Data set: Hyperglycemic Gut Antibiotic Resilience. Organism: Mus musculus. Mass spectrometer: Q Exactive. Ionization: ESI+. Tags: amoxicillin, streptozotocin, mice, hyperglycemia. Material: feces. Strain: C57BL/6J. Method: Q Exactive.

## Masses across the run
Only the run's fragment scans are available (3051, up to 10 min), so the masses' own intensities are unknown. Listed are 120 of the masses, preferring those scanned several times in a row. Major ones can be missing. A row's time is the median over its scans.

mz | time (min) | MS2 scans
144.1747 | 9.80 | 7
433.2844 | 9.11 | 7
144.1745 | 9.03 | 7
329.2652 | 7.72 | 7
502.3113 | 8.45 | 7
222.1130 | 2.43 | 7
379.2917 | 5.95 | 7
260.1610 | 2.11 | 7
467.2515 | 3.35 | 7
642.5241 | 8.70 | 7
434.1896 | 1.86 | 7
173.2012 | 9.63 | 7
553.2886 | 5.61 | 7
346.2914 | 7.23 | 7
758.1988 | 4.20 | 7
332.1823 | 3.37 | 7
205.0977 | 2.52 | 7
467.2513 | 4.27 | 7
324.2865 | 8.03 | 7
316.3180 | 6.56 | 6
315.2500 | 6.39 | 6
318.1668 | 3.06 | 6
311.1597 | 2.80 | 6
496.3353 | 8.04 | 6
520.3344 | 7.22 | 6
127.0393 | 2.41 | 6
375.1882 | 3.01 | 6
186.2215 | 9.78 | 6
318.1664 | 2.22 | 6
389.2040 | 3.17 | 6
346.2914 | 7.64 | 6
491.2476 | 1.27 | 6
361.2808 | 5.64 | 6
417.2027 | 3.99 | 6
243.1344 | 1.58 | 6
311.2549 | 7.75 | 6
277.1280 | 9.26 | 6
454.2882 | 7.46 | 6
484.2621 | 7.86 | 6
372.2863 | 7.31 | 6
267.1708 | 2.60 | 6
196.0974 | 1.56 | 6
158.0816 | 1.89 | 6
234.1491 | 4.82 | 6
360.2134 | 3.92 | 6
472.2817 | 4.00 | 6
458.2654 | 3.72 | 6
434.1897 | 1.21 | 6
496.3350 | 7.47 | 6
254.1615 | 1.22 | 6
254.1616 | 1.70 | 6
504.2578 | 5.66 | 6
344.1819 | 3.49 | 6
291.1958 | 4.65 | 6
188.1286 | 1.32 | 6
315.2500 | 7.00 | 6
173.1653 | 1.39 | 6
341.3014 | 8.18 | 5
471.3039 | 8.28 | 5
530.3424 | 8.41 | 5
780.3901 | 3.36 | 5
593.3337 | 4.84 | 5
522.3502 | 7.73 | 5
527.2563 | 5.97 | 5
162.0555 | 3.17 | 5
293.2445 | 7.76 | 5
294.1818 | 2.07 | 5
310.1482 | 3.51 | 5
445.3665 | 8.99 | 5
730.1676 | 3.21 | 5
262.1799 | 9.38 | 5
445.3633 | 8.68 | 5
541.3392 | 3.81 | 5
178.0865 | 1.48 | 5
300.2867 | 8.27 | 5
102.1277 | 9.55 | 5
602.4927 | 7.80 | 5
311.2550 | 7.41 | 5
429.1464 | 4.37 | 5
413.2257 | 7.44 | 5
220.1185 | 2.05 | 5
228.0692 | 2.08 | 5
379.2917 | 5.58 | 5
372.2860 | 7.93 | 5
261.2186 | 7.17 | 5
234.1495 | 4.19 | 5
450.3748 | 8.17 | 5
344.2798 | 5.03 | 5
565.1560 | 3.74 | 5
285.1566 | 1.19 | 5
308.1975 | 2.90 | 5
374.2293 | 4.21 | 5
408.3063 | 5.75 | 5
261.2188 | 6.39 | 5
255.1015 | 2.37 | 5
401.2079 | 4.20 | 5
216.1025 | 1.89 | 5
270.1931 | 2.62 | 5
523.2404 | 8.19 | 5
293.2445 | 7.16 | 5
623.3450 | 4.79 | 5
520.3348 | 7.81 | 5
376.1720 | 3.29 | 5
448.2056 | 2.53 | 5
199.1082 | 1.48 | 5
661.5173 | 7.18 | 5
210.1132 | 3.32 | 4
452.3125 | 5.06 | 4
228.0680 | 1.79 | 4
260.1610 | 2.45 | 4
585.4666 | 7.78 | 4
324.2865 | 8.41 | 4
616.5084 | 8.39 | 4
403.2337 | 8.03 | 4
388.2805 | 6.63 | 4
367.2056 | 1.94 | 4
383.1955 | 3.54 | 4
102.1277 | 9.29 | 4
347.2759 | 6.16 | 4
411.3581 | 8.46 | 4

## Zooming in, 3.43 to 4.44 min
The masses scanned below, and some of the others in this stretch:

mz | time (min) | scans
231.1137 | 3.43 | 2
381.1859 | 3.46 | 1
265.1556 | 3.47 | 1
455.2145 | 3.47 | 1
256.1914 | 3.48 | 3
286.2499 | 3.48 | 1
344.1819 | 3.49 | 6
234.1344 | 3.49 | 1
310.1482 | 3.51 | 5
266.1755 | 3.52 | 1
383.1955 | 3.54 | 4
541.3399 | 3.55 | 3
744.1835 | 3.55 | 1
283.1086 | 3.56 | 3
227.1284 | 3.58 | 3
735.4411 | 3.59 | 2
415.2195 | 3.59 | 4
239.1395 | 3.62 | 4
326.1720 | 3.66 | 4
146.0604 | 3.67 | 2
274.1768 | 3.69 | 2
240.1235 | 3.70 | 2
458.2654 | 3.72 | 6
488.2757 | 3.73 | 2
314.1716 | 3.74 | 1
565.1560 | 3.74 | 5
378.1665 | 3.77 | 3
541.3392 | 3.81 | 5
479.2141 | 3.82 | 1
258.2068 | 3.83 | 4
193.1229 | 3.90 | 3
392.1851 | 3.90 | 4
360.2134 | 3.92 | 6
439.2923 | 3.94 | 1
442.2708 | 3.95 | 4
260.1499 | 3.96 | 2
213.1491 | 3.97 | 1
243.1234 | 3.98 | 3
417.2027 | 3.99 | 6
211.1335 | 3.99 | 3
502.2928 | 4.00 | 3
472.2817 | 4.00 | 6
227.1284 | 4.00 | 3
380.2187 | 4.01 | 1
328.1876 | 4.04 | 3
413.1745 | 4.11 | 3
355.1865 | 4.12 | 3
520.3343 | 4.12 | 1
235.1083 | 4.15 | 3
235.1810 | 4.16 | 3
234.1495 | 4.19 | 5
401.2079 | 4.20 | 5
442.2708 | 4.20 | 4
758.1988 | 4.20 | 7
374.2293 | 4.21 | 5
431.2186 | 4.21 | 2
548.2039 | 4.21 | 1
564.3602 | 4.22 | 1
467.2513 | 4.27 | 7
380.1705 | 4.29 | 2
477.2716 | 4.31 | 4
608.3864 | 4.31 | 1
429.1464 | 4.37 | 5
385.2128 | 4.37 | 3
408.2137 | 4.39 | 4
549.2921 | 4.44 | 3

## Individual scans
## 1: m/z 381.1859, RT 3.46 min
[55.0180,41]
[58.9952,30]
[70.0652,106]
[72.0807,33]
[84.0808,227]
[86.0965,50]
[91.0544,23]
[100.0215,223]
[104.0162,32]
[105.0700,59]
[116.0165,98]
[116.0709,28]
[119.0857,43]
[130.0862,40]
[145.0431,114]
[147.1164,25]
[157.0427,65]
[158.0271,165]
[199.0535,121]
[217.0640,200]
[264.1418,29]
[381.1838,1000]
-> By mass alone: 116.0709 C5H10NO2+, 86.0965 C5H12N+, 84.0808 C5H10N+, 72.0807 C4H10N+, 70.0652 C4H8N+, 55.0180 C3H3O+. Possible markers: 86.0965 (leucine or isoleucine immonium), 84.0808 (lysine or pipecolate immonium), 70.0652 (proline immonium). No formula scored well. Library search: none.

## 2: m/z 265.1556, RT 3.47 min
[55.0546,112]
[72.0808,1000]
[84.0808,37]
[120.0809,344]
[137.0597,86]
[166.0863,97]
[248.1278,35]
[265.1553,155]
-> Likely Valylphenylalanine, CC(C)C(N)C(=O)NC(Cc1ccccc1)C(=O)O or a close isomer (C14H20N2O3, [M+H]+). (p = 0.75). Class: Carboxylic acids and derivatives.
Fragment ions: 55.0546: C4H7+; 72.0808: C4H10N+; 120.0809: C8H10N+; 137.0597: C8H9O2+; 166.0863: C9H12NO2+; 265.1553: C14H21N2O3+ (precursor)

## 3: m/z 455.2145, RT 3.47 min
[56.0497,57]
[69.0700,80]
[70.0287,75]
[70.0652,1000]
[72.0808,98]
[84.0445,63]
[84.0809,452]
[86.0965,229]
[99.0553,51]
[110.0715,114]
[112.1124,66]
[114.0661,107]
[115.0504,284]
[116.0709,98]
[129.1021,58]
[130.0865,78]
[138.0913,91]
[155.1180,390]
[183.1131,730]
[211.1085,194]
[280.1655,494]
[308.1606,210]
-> Ion formula probably C20H31N4O8+. (p = 0.56).
Fragment ions: 56.0497: C3H6N+; 69.0700: C5H9+; 70.0287: C3H4NO+; 70.0652: C4H8N+; 72.0808: C4H10N+; 84.0445: C4H6NO+; 84.0809: C5H10N+; 86.0965: C5H12N+; 99.0553: C4H7N2O+; 110.0715: C5H8N3+; 112.1124: C7H14N+; 114.0661: C4H8N3O+; 115.0504: C4H7N2O2+; 116.0709: C5H10NO2+; 129.1021: C6H13N2O+; 130.0865: C6H12NO2+; 138.0913: C8H12NO+; 155.1180: C8H15N2O+; 183.1131: C9H15N2O2+; 211.1085: C10H15N2O3+; 280.1655: C14H22N3O3+; 308.1606: C15H22N3O4+

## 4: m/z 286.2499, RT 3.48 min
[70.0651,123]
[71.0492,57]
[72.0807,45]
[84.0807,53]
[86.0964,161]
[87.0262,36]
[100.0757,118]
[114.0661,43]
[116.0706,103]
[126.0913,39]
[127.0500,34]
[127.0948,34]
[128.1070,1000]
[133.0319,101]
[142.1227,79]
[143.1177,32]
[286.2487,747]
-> By mass alone: 116.0706 C5H10NO2+, 86.0964 C5H12N+, 84.0807 C5H10N+, 70.0651 C4H8N+. Possible markers: 86.0964 (leucine or isoleucine immonium). No formula scored well. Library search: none.

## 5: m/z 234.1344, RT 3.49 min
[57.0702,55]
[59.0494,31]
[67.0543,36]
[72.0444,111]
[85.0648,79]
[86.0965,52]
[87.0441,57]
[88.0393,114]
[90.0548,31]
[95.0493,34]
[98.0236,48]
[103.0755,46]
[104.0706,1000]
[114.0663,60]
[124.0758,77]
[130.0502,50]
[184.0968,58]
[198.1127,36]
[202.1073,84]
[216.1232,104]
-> Tentatively Methyl pantothenate, COC(=O)CCNC(=O)C(O)C(C)(C)CO (C10H19NO5, [M+H]+). (p = 0.64). Class: Carboxylic acids and derivatives.
Ranked candidates for C10H19NO5 [M+H]+: Methyl pantothenate, COC(=O)CCNC(=O)C(O)C(C)(C)CO: 0.64; none of these: 0.36
Fragment ions: 57.0702: C4H9+; 72.0444: C3H6NO+; 85.0648: C5H9O+; 86.0965: C5H12N+; 87.0441: C4H7O2+; 88.0393: C3H6NO2+; 98.0236: C4H4NO2+; 103.0755: C5H11O2+; 104.0706: C4H10NO2+; 124.0758: C7H10NO+; 130.0502: C5H8NO3+; 184.0968: C9H14NO3+; 202.1073: C9H16NO4+; 216.1232: C10H18NO4+

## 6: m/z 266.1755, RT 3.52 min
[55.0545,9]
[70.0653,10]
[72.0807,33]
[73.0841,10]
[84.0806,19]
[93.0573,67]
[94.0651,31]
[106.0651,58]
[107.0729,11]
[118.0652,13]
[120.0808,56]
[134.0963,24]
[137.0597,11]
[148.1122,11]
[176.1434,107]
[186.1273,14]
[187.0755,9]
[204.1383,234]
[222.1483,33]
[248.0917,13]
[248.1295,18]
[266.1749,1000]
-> Ion formula probably C15H24NO3+. (p = 0.70).
Fragment ions: 70.0653: C4H8N+; 72.0807: C4H10N+; 84.0806: C5H10N+; 94.0651: C6H8N+; 106.0651: C7H8N+; 118.0652: C8H8N+; 120.0808: C8H10N+; 134.0963: C9H12N+; 137.0597: C8H9O2+; 148.1122: C10H14N+; 176.1434: C12H18N+; 186.1273: C13H16N+; 204.1383: C13H18NO+; 222.1483: C13H20NO2+; 266.1749: C15H24NO3+ (precursor)

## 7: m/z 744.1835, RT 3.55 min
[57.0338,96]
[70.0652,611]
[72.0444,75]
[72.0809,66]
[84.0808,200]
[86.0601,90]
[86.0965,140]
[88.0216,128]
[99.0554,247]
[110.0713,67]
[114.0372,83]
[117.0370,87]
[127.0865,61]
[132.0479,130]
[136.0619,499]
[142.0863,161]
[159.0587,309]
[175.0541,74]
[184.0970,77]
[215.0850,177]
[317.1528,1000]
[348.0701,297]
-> The ion is C24H40N7O14P2S+. (p = 0.95). Class: Fatty Acyls.
Fragment ions: 57.0338: C3H5O+; 70.0652: C4H8N+; 72.0444: C3H6NO+; 72.0809: C4H10N+; 84.0808: C5H10N+; 86.0601: C4H8NO+; 86.0965: C5H12N+; 88.0216: C3H6NS+; 99.0554: C4H7N2O+; 114.0372: C5H8NS+; 117.0370: C5H9OS+; 127.0865: C6H11N2O+; 132.0479: C5H10NOS+

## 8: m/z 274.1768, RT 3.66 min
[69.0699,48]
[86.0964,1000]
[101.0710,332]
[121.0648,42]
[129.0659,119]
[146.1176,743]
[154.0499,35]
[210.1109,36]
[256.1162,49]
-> C12H24N3O4+; most likely C12H23N3O4 as [M+H]+. No structure assigned. (p = 0.98). Class: Carboxylic acids and derivatives.
Ranked candidates for C12H23N3O4 [M+H]+: CCC(C)C(NC(=O)C(C)NC(=O)CN)C(=O)OC (in silico): 0.16; none of these: 0.84
Fragment ions: 69.0699: C5H9+; 86.0964: C5H12N+; 101.0710: C4H9N2O+; 121.0648: C8H9O+; 129.0659: C5H9N2O2+; 146.1176: C7H16NO2+

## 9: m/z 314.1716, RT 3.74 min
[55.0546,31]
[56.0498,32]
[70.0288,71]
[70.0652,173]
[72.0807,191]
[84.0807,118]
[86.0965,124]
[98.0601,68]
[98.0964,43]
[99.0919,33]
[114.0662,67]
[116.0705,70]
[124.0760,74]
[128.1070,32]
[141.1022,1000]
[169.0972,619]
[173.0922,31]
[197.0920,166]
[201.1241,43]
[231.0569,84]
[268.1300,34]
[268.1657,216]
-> Ion formula probably C14H24N3O5+. (p = 0.74).
Fragment ions: 70.0288: C3H4NO+; 70.0652: C4H8N+; 72.0807: C4H10N+; 84.0807: C5H10N+; 86.0965: C5H12N+; 98.0601: C5H8NO+; 98.0964: C6H12N+; 114.0662: C4H8N3O+; 116.0705: C5H10NO2+; 124.0760: C7H10NO+; 141.1022: C7H13N2O+; 169.0972: C8H13N2O2+; 197.0920: C9H13N2O3+; 201.1241: C9H17N2O3+; 268.1657: C13H22N3O3+

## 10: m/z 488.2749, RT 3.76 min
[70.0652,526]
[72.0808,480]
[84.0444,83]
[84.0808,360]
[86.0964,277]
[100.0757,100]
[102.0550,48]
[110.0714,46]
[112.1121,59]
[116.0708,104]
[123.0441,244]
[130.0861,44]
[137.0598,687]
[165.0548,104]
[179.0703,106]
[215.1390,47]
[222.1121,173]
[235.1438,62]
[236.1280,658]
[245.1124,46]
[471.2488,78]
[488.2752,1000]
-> The ion is C26H38N3O6+. (p = 0.98). Class: Phenols.
Fragment ions: 70.0652: C4H8N+; 72.0808: C4H10N+; 84.0444: C4H6NO+; 84.0808: C5H10N+; 86.0964: C5H12N+; 100.0757: C5H10NO+; 102.0550: C4H8NO2+; 110.0714: C5H8N3+; 112.1121: C7H14N+; 116.0708: C5H10NO2+; 123.0441: C7H7O2+; 130.0861: C6H12NO2+; 137.0598: C8H9O2+; 165.0548: C9H9O3+; 179.0703: C10H11O3+; 215.1390: C10H19N2O3+; 222.1121: C12H16NO3+; 235.1438: C13H19N2O2+; 236.1280: C13H18NO3+; 245.1124: C10H17N2O5+; 471.2488: C26H35N2O6+; 488.2752: C26H38N3O6+ (precursor)

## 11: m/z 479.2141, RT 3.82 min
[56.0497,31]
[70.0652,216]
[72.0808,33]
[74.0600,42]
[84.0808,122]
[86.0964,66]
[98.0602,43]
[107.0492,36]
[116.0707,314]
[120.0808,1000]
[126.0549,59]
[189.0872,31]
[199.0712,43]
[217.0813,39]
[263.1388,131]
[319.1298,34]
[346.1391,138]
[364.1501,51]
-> C22H31N4O8+; most likely C22H30N4O8 as [M+H]+. No structure assigned. (p = 0.99).
Fragment ions: 70.0652: C4H8N+; 74.0600: C3H8NO+; 84.0808: C5H10N+; 86.0964: C5H12N+; 98.0602: C5H8NO+; 116.0707: C5H10NO2+; 120.0808: C8H10N+; 126.0549: C6H8NO2+; 199.0712: C8H11N2O4+; 263.1388: C14H19N2O3+; 346.1391: C17H20N3O5+; 364.1501: C17H22N3O6+

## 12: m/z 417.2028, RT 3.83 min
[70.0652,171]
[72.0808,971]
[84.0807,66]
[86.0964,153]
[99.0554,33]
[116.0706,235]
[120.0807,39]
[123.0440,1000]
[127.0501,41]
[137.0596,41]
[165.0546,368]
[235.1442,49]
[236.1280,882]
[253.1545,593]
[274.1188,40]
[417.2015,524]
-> C22H29N2O6+; most likely C22H28N2O6 as [M+H]+. No structure assigned. (p = 0.93). Class: Phenols. A better scan would help confirm this.
Ranked candidates for C22H28N2O6 [M+H]+: O=C(CCc1ccc(O)c(O)c1)NCCCCNC(=O)CCc1ccc(O)c(O)c1 (in silico): 0.18; O=C(CCc1ccc(O)cc1O)NCCCCNC(=O)CCc1ccc(O)cc1O: 0.04; none of these: 0.78
Fragment ions: 70.0652: C4H8N+; 72.0808: C4H10N+; 84.0807: C5H10N+; 86.0964: C5H12N+; 116.0706: C5H10NO2+; 123.0440: C7H7O2+; 127.0501: C5H7N2O2+; 137.0596: C8H9O2+; 165.0546: C9H9O3+; 235.1442: C13H19N2O2+; 236.1280: C13H18NO3+; 253.1545: C13H21N2O3+; 417.2015: C22H29N2O6+ (precursor)

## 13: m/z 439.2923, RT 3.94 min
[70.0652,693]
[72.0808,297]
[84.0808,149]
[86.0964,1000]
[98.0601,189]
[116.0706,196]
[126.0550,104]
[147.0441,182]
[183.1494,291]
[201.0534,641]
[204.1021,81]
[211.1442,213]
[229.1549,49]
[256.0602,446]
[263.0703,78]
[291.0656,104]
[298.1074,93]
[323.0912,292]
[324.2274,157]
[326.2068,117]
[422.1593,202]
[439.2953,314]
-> C22H39N4O5+; most likely C22H38N4O5 as [M+H]+. No structure assigned. (p = 0.97). Class: Polypeptides.
Fragment ions: 70.0652: C4H8N+; 72.0808: C4H10N+; 84.0808: C5H10N+; 86.0964: C5H12N+; 98.0601: C5H8NO+; 116.0706: C5H10NO2+; 126.0550: C6H8NO2+; 147.0441: C9H7O2+; 183.1494: C10H19N2O+; 201.0534: C12H9O3+; 204.1021: C12H14NO2+; 211.1442: C11H19N2O2+; 229.1549: C11H21N2O3+; 324.2274: C17H30N3O3+; 326.2068: C16H28N3O4+; 439.2953: C22H39N4O5+ (precursor)

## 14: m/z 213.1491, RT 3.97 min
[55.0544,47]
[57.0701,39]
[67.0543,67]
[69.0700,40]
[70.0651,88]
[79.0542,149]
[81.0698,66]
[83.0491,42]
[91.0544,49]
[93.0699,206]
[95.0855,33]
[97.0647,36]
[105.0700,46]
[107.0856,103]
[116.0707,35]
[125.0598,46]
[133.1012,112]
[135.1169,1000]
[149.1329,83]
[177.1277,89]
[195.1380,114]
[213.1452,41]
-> The ion is C12H21O3+. (p = 1.00).
Fragment ions: 55.0544: C4H7+; 67.0543: C5H7+; 79.0542: C6H7+; 81.0698: C6H9+; 83.0491: C5H7O+; 91.0544: C7H7+; 93.0699: C7H9+; 105.0700: C8H9+; 107.0856: C8H11+; 125.0598: C7H9O2+; 133.1012: C10H13+; 135.1169: C10H15+; 149.1329: C11H17+; 177.1277: C12H17O+; 195.1380: C12H19O2+

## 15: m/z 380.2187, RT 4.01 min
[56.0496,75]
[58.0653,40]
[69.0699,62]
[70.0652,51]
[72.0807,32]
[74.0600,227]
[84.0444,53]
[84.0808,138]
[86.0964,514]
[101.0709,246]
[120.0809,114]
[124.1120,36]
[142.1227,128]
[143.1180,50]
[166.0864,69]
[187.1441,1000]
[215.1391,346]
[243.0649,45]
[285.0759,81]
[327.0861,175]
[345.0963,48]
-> C19H30N3O5+; most likely C19H29N3O5 as [M+H]+. No structure assigned. (p = 0.97). Class: Polypeptides.
Ranked candidates for C19H29N3O5 [M+H]+: Thr-Ile-Phe, CCC(C)C(NC(=O)C(N)C(C)O)C(=O)NC(Cc1ccccc1)C(=O)O: 0.44; Thr-Leu-Phe, CC(C)CC(NC(=O)C(N)C(C)O)C(=O)NC(Cc1ccccc1)C(=O)O: 0.07; none of these: 0.49
Fragment ions: 56.0496: C3H6N+; 58.0653: C3H8N+; 69.0699: C5H9+; 70.0652: C4H8N+; 74.0600: C3H8NO+; 84.0444: C4H6NO+; 84.0808: C5H10N+; 86.0964: C5H12N+; 101.0709: C4H9N2O+; 120.0809: C8H10N+; 142.1227: C8H16NO+; 143.1180: C7H15N2O+; 166.0864: C9H12NO2+; 187.1441: C9H19N2O2+; 215.1391: C10H19N2O3+

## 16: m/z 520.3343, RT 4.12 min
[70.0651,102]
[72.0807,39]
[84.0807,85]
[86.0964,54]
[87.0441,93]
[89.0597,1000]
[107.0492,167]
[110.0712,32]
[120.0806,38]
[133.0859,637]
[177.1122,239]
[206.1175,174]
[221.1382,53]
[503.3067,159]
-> The ion is C22H50NO12+. (p = 0.98). Class: Organooxygen compounds.
Fragment ions: 87.0441: C4H7O2+; 89.0597: C4H9O2+; 107.0492: C7H7O+; 133.0859: C6H13O3+; 177.1122: C8H17O4+; 206.1175: C12H16NO2+; 221.1382: C10H21O5+; 503.3067: C22H47O12+

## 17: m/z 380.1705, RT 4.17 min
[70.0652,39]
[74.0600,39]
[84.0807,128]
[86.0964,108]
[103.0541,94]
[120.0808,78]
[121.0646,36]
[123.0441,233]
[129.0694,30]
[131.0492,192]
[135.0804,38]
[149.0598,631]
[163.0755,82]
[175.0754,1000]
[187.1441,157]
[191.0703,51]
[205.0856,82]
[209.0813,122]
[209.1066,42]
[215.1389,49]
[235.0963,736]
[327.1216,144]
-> C19H26NO7+; most likely C19H22O7 as [M+NH4]+. No structure assigned. (p = 0.98).
Fragment ions: 103.0541: C8H7+; 123.0441: C7H7O2+; 131.0492: C9H7O+; 149.0598: C9H9O2+; 163.0755: C10H11O2+; 175.0754: C11H11O2+; 191.0703: C11H11O3+; 205.0856: C12H13O3+; 209.0813: C11H13O4+; 235.0963: C13H15O4+; 327.1216: C19H19O5+

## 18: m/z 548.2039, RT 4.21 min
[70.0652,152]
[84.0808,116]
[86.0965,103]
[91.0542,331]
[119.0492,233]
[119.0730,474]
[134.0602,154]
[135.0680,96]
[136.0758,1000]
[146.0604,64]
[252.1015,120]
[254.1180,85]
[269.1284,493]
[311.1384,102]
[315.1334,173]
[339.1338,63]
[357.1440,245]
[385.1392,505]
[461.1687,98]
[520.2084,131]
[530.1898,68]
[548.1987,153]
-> C29H30N3O8+; most likely C29H29N3O8 as [M+H]+. No structure assigned. (p = 0.97). Class: Carboxylic acids and derivatives.
Ranked candidates for C29H29N3O8 [M+H]+: CC(=O)NC1Cc2cccc(c2)Oc2cc(ccc2O)CC(C(=O)O)NC(=O)C(Cc2ccc(O)cc2)NC1=O: 0.26; CC(=O)NC1Cc2ccc(cc2)Oc2cc(ccc2O)CC(C(=O)O)N=C(O)C(Cc2ccc(O)cc2)N=C1O: 0.19; CC(=O)NC1Cc2ccc(O)c(c2)Oc2ccc(cc2)CC(C(=O)O)NC(=O)C(Cc2ccc(O)cc2)NC1=O (in silico): 0.03; none of these: 0.52
Fragment ions: 70.0652: C4H8N+; 84.0808: C5H10N+; 86.0965: C5H12N+; 91.0542: C7H7+; 119.0492: C8H7O+; 134.0602: C8H8NO+; 136.0758: C8H10NO+; 146.0604: C9H8NO+; 252.1015: C16H14NO2+; 254.1180: C16H16NO2+; 269.1284: C16H17N2O2+; 311.1384: C18H19N2O3+; 315.1334: C17H19N2O4+; 339.1338: C19H19N2O4+; 357.1440: C19H21N2O5+; 461.1687: C26H25N2O6+; 520.2084: C28H30N3O7+; 530.1898: C29H28N3O7+; 548.1987: C29H30N3O8+ (precursor)

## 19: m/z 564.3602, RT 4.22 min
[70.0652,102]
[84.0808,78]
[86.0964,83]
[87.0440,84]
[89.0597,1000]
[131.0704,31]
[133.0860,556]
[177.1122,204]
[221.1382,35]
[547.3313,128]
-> The ion is C24H54NO13+. (p = 1.00). Class: Organooxygen compounds.
Fragment ions: 87.0440: C4H7O2+; 89.0597: C4H9O2+; 133.0860: C6H13O3+; 177.1122: C8H17O4+; 547.3313: C24H51O13+

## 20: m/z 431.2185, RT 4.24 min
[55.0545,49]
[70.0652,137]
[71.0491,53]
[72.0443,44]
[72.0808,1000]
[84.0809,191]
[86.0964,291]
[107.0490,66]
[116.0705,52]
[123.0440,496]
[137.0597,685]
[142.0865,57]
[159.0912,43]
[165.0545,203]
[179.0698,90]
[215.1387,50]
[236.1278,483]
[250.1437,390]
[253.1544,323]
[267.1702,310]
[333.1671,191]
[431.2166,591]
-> C23H31N2O6+; most likely C23H30N2O6 as [M+H]+. No structure assigned. (p = 0.98). Class: Phenols.
Ranked candidates for C23H30N2O6 [M+H]+: COc1cc(CCC(=O)NCCCCNC(=O)CCc2ccc(O)c(O)c2)ccc1O (in silico): 0.20; COc1ccc(CCC(=O)NCCCCNC(=O)CCc2ccc(O)c(O)c2)cc1O (in silico): 0.03; none of these: 0.77
Fragment ions: 55.0545: C4H7+; 70.0652: C4H8N+; 71.0491: C4H7O+; 72.0443: C3H6NO+; 72.0808: C4H10N+; 84.0809: C5H10N+; 86.0964: C5H12N+; 107.0490: C7H7O+; 116.0705: C5H10NO2+; 123.0440: C7H7O2+; 137.0597: C8H9O2+; 142.0865: C7H12NO2+; 159.0912: C10H11N2+; 165.0545: C9H9O3+; 179.0698: C10H11O3+; 215.1387: C10H19N2O3+; 236.1278: C13H18NO3+; 250.1437: C14H20NO3+; 253.1544: C13H21N2O3+; 267.1702: C14H23N2O3+; 333.1671: C19H25O5+; 431.2166: C23H31N2O6+ (precursor)

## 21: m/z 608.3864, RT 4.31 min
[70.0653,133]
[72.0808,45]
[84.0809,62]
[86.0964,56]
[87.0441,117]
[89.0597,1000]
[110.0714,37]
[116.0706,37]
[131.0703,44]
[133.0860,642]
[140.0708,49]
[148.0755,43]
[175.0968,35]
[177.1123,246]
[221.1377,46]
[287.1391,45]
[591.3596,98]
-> The ion is C26H58NO14+. (p = 0.99). Class: Organooxygen compounds.
Fragment ions: 87.0441: C4H7O2+; 89.0597: C4H9O2+; 131.0703: C6H11O3+; 133.0860: C6H13O3+; 177.1123: C8H17O4+; 221.1377: C10H21O5+; 591.3596: C26H55O14+

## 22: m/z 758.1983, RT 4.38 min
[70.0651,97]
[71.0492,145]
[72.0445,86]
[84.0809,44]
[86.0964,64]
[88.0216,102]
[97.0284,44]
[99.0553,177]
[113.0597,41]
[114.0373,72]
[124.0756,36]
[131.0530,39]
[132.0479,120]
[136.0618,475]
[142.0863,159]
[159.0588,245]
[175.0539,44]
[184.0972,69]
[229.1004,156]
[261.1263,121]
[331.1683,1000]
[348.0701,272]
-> The ion is C25H42N7O14P2S+. (p = 0.95). Class: Fatty Acyls.
Fragment ions: 70.0651: C4H8N+; 71.0492: C4H7O+; 72.0445: C3H6NO+; 84.0809: C5H10N+; 86.0964: C5H12N+; 88.0216: C3H6NS+; 97.0284: C5H5O2+; 99.0553: C4H7N2O+; 113.0597: C6H9O2+; 114.0373: C5H8NS+; 132.0479: C5H10NOS+

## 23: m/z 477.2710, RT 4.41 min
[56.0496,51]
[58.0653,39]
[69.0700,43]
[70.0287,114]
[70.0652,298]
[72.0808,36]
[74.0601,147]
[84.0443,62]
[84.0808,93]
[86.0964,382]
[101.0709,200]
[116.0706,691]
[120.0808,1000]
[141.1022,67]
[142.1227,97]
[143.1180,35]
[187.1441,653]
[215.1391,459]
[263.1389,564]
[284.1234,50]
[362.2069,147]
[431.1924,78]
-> C24H37N4O6+; most likely C24H36N4O6 as [M+H]+. No structure assigned. (p = 0.99). Class: Polypeptides.
Ranked candidates for C24H36N4O6 [M+H]+: CCC(C)C(NC(=O)C(N)C(C)O)C(=O)NC(Cc1ccccc1)C(=O)N1CCCC1C(=O)O (in silico): 0.19; CC(C)CC(NC(=O)C(N)C(C)O)C(=O)NC(Cc1ccccc1)C(=O)N1CCCC1C(=O)O (in silico): 0.03; none of these: 0.78
Fragment ions: 56.0496: C3H6N+; 69.0700: C5H9+; 70.0287: C3H4NO+; 70.0652: C4H8N+; 74.0601: C3H8NO+; 84.0443: C4H6NO+; 84.0808: C5H10N+; 86.0964: C5H12N+; 101.0709: C4H9N2O+; 116.0706: C5H10NO2+; 120.0808: C8H10N+; 141.1022: C7H13N2O+; 142.1227: C8H16NO+; 187.1441: C9H19N2O2+; 215.1391: C10H19N2O3+; 263.1389: C14H19N2O3+; 284.1234: C12H18N3O5+; 362.2069: C19H28N3O4+

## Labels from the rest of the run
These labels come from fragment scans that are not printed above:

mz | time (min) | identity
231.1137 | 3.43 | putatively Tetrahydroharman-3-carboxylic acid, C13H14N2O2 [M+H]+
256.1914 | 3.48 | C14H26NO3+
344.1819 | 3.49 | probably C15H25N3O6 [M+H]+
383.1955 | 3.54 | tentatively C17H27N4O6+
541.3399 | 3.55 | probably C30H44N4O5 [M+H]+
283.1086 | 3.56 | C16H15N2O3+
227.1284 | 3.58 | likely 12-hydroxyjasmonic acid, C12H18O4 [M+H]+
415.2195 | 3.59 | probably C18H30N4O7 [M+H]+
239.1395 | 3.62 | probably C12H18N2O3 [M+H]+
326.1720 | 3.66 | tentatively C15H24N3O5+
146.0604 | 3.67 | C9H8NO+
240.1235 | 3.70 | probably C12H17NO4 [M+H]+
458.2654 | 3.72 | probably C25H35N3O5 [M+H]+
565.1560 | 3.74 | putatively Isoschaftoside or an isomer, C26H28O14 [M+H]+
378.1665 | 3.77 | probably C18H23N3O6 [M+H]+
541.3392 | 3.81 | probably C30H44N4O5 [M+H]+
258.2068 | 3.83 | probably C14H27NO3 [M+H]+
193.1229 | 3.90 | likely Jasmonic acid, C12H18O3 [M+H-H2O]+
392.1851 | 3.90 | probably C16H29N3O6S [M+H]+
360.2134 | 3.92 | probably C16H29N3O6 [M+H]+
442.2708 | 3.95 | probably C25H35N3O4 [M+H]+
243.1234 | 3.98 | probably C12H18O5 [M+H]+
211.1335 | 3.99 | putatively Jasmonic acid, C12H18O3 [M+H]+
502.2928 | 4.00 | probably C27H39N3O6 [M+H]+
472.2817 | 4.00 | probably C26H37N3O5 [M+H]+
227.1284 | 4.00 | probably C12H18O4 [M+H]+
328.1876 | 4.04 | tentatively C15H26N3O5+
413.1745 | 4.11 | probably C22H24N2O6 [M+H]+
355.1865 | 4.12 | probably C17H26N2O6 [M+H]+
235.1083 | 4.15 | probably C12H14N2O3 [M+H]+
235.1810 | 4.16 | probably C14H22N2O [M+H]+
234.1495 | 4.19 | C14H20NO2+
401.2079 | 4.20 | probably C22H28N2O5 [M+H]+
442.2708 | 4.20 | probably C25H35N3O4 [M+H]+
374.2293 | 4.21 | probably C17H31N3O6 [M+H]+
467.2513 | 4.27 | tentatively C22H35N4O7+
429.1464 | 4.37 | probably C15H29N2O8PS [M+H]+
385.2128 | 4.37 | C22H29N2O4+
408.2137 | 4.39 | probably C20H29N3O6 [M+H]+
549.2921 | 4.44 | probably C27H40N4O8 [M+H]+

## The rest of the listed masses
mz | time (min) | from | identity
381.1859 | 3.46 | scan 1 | unlabelled
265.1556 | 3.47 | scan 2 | likely Valylphenylalanine or an isomer, C14H20N2O3 [M+H]+
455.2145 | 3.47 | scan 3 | tentatively C20H31N4O8+
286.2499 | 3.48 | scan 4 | unlabelled
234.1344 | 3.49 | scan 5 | tentatively Methyl pantothenate, C10H19NO5 [M+H]+
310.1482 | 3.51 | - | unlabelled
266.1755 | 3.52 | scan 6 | tentatively C15H24NO3+
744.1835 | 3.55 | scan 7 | C24H40N7O14P2S+
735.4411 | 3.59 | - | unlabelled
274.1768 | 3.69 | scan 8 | probably C12H23N3O4 [M+H]+
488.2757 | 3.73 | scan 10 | C26H38N3O6+
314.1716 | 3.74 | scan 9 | tentatively C14H24N3O5+
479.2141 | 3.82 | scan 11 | probably C22H30N4O8 [M+H]+
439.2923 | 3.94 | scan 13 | probably C22H38N4O5 [M+H]+
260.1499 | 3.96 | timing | probably [M+NH4]+ of the molecule that gives 243.1234 (C12H18O5)
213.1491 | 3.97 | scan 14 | C12H21O3+
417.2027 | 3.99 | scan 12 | probably C22H28N2O6 [M+H]+
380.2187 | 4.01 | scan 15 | probably C19H29N3O5 [M+H]+
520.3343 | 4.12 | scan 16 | C22H50NO12+
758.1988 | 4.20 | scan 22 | C25H42N7O14P2S+
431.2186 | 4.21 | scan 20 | probably C23H30N2O6 [M+H]+
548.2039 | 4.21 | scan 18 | probably C29H29N3O8 [M+H]+
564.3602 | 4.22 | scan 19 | C24H54NO13+
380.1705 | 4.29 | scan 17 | probably C19H22O7 [M+NH4]+
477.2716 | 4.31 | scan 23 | probably C24H36N4O6 [M+H]+
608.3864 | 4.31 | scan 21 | C26H58NO14+

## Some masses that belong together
- At 3.98 min, 2 masses probably come from one molecule, C12H18O5: 243.1234 [M+H]+ and 260.1499 [M+NH4]+.